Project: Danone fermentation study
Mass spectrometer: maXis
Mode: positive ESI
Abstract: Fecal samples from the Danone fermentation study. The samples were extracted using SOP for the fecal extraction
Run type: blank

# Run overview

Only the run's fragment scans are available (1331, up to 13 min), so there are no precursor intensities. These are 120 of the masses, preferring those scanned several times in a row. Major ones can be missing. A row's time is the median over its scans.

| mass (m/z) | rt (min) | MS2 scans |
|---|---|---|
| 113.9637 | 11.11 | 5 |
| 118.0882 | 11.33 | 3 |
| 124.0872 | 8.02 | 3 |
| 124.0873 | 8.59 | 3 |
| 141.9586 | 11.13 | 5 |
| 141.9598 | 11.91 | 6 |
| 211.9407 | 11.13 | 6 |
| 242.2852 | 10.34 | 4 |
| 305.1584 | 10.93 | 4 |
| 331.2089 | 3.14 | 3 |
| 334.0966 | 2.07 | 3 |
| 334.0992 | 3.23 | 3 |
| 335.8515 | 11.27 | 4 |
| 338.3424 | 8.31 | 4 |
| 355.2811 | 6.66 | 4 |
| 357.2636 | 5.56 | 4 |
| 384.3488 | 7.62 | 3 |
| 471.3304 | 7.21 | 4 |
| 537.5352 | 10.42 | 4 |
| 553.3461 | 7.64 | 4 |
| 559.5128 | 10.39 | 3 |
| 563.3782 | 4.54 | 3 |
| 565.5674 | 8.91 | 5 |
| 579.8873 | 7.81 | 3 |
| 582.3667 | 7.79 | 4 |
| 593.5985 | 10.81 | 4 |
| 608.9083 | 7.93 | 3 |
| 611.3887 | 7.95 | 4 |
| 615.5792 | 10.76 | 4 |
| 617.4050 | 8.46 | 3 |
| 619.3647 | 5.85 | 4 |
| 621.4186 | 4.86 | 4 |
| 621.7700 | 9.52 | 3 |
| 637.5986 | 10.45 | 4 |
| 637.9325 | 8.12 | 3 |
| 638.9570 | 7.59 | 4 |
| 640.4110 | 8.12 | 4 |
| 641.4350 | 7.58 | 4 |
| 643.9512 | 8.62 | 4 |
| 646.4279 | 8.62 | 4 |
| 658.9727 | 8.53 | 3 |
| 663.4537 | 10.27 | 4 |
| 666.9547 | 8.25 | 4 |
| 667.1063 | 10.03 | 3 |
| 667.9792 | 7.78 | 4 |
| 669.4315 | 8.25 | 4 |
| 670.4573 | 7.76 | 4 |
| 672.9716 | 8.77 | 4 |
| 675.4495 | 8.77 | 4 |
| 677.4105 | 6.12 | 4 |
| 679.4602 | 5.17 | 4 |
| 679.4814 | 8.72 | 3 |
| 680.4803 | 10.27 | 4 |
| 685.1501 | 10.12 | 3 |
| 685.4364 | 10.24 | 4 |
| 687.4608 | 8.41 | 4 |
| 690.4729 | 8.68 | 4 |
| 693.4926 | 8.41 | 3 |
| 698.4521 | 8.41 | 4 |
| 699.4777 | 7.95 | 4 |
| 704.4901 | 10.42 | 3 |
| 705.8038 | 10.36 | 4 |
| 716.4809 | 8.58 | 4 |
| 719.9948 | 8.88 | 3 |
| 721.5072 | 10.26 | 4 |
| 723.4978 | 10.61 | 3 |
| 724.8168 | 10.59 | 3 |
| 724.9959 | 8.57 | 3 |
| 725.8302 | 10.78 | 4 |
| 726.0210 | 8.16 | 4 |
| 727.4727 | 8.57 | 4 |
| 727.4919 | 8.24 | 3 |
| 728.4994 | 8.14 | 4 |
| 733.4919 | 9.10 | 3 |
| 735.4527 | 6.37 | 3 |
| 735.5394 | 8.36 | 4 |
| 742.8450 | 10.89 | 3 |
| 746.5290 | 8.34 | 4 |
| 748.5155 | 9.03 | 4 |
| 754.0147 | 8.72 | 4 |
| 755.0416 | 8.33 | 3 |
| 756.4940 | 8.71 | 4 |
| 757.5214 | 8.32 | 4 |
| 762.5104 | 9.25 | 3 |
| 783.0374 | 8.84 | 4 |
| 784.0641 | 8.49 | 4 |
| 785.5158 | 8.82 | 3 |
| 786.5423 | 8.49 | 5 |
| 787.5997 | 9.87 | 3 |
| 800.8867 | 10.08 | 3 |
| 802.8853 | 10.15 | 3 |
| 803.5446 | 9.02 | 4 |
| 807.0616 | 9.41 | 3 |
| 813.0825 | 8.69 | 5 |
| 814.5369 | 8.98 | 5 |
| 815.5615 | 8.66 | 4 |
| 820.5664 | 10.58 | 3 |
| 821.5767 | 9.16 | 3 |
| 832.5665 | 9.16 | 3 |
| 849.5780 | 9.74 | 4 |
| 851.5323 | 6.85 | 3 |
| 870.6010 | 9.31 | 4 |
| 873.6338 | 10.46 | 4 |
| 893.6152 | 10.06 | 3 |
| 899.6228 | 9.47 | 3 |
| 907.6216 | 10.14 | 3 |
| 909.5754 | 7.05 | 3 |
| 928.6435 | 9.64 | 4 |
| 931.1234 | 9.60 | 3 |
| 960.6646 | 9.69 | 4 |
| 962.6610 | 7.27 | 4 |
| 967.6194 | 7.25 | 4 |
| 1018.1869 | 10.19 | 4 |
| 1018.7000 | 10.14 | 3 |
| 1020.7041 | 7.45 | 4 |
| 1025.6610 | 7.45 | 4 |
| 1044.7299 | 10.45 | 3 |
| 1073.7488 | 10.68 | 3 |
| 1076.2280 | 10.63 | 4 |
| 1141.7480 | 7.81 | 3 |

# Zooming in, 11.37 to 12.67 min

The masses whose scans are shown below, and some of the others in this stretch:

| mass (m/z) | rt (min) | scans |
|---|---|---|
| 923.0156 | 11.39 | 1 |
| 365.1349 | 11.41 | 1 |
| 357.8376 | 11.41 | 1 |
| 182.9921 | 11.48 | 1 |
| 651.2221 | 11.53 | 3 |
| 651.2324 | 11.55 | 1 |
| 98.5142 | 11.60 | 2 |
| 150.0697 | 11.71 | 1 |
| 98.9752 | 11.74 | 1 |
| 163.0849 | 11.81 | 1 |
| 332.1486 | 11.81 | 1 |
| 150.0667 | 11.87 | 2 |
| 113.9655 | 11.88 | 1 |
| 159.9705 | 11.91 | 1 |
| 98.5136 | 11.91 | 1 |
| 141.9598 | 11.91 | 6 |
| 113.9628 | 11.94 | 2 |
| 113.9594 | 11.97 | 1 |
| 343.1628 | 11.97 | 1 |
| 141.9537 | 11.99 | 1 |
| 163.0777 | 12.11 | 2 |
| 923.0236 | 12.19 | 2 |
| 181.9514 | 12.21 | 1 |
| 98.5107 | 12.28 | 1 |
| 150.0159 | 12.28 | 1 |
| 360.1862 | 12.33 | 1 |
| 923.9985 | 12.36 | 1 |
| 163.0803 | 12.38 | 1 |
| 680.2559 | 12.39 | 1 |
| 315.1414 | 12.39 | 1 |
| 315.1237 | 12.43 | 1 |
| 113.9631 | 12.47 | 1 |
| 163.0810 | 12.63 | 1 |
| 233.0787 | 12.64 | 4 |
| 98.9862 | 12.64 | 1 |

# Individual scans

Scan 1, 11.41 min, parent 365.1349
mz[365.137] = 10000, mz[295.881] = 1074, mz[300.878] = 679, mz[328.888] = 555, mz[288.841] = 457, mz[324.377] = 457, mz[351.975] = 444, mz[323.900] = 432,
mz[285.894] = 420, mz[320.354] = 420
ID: Composition C20H22NaO5+; not identified further. This ion alone may not settle the call.

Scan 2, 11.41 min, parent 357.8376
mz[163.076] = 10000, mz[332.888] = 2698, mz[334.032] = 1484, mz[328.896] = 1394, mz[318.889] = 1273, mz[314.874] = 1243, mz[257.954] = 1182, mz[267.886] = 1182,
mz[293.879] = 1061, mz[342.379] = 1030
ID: Reads as inorganic or metal-containing ion. Estimated probability 0.65.

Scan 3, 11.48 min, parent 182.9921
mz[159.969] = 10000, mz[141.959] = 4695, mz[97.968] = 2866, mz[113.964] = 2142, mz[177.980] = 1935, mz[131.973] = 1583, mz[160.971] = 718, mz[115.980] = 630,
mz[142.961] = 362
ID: Reads as inorganic or metal-containing ion. Estimated probability 0.80.

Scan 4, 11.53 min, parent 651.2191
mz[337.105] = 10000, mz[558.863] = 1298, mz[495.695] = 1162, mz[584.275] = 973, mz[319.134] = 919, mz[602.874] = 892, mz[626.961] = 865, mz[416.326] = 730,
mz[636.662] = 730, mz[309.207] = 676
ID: Ion formula probably C36H36NaO10+. Estimated probability 0.76.

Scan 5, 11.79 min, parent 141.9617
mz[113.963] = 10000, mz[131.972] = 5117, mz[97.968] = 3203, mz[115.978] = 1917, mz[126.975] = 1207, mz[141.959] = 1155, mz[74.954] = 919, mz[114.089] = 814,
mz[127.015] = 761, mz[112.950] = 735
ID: Reads as inorganic or metal-containing ion. Estimated probability 0.80.

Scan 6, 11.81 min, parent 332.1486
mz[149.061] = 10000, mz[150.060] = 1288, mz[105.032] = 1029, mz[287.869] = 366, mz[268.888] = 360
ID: Ion formula probably C18H22NO5+. This ion alone may not settle the call.

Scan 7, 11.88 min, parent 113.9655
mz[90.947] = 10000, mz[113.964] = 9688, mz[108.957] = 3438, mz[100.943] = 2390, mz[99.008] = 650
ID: Reads as inorganic or metal-containing ion. A better scan would help confirm this. Estimated probability 0.75.

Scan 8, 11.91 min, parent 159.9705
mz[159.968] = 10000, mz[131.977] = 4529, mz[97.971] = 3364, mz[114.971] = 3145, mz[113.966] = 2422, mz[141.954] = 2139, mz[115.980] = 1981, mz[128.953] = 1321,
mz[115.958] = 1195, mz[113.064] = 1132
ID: Reads as inorganic or metal-containing ion. Estimated probability 0.65.

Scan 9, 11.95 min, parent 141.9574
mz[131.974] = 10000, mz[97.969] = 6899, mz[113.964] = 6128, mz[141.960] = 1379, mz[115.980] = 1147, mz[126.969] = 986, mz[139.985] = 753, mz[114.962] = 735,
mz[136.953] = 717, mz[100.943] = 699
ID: Reads as inorganic or metal-containing ion. Estimated probability 0.80.

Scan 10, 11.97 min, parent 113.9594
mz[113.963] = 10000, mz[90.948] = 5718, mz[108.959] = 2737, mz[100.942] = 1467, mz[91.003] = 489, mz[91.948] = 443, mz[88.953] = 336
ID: Reads as inorganic or metal-containing ion. Estimated probability 0.80.

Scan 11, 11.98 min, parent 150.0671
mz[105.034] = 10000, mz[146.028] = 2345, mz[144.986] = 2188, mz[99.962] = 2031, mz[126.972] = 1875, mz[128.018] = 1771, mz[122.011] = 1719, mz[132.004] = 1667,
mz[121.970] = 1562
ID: Ion formula probably C7H8N3O+. A better scan would help confirm this.

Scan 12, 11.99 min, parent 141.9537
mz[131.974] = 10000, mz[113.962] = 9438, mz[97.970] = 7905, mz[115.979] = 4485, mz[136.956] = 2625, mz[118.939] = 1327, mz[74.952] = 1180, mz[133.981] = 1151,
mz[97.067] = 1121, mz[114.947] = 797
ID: Reads as inorganic or metal-containing ion. Estimated probability 0.80.

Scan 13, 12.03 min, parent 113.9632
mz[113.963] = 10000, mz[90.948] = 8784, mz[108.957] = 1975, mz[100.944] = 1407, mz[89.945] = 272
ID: Reads as inorganic or metal-containing ion. Estimated probability 0.80.

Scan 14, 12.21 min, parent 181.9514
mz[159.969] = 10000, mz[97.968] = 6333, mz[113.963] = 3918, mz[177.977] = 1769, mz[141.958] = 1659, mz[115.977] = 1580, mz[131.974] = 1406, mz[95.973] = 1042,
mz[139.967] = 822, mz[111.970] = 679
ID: Reads as inorganic or metal-containing ion. Estimated probability 0.80.

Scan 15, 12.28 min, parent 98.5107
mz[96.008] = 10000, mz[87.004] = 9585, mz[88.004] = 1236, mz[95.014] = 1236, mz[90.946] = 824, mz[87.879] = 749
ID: No formula scored well. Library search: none.

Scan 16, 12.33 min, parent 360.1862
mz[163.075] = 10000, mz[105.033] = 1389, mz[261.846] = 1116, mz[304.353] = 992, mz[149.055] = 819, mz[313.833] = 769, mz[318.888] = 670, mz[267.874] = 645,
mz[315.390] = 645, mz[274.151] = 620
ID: Ion formula probably C13H30NO10+. This spectrum alone may not be enough to confirm it. Estimated probability 0.60.
Assigned peaks: m/z 105.033 C7H5O+; m/z 163.075 C10H11O2+

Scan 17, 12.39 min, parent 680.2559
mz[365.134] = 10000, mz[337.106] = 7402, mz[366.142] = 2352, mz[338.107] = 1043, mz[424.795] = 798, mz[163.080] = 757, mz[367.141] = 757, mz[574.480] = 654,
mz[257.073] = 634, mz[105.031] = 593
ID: Candidate ion formulas, none certain: C32H42NO15+, score 0.29. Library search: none.

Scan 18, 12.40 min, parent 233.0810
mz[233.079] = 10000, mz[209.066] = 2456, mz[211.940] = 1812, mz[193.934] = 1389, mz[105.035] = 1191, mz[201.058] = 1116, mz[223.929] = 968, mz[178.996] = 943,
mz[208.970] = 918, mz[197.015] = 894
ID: Ion formula probably C13H13O4+. A better scan would help confirm this.

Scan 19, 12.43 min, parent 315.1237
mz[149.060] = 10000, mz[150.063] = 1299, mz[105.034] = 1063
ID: Likely Diethylene glycol dibenzoate, O=C(OCCOCCOC(=O)c1ccccc1)c1ccccc1 or a close isomer (C18H18O5, [M+H]+). Estimated probability 0.89.
Possible structures for C18H18O5 [M+H]+ (probability): Diethylene glycol dibenzoate, O=C(OCCOCCOC(=O)c1ccccc1)c1ccccc1, p=42%; not listed, p=58%
Assigned peaks: m/z 105.034 C7H5O+; m/z 149.060 C9H9O2+

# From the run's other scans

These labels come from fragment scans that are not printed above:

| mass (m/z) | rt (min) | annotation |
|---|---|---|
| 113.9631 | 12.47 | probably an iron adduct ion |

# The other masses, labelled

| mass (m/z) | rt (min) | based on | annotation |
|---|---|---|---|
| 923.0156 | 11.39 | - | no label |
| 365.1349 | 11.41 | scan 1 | probably C20H22NaO5+ |
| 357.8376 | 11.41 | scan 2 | probably an inorganic or metal-containing ion |
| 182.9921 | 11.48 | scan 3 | probably an inorganic or metal-containing ion |
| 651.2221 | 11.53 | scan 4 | tentatively C36H36NaO10+ |
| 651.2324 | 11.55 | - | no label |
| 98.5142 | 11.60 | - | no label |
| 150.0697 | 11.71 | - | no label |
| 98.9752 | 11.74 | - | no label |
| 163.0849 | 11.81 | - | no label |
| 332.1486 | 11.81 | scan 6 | tentatively C18H22NO5+ |
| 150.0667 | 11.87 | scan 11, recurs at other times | tentatively C7H8N3O+ (perhaps background, or a peak's tail) |
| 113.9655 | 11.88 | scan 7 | probably an inorganic or metal-containing ion |
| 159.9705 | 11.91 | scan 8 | probably an inorganic or metal-containing ion |
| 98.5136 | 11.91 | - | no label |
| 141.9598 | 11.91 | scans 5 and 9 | probably an inorganic or metal-containing ion |
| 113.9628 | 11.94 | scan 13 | probably an inorganic or metal-containing ion |
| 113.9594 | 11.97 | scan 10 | probably an inorganic or metal-containing ion |
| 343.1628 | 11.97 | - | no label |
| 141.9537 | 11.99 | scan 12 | probably an inorganic or metal-containing ion |
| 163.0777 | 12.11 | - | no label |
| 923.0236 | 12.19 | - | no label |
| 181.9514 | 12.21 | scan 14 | probably an inorganic or metal-containing ion |
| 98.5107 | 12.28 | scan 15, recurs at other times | no label (perhaps background, or a peak's tail) |
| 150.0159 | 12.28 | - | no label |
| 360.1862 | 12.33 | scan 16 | tentatively C13H30NO10+ |
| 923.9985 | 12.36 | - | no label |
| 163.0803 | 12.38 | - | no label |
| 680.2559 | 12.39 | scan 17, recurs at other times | no label (perhaps background, or a peak's tail) |
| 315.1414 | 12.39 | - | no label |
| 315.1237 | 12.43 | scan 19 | likely Diethylene glycol dibenzoate or an isomer, C18H18O5 [M+H]+, usually a lab contaminant |
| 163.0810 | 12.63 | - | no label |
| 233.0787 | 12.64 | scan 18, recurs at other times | tentatively C13H13O4+ (perhaps background, or a peak's tail) |
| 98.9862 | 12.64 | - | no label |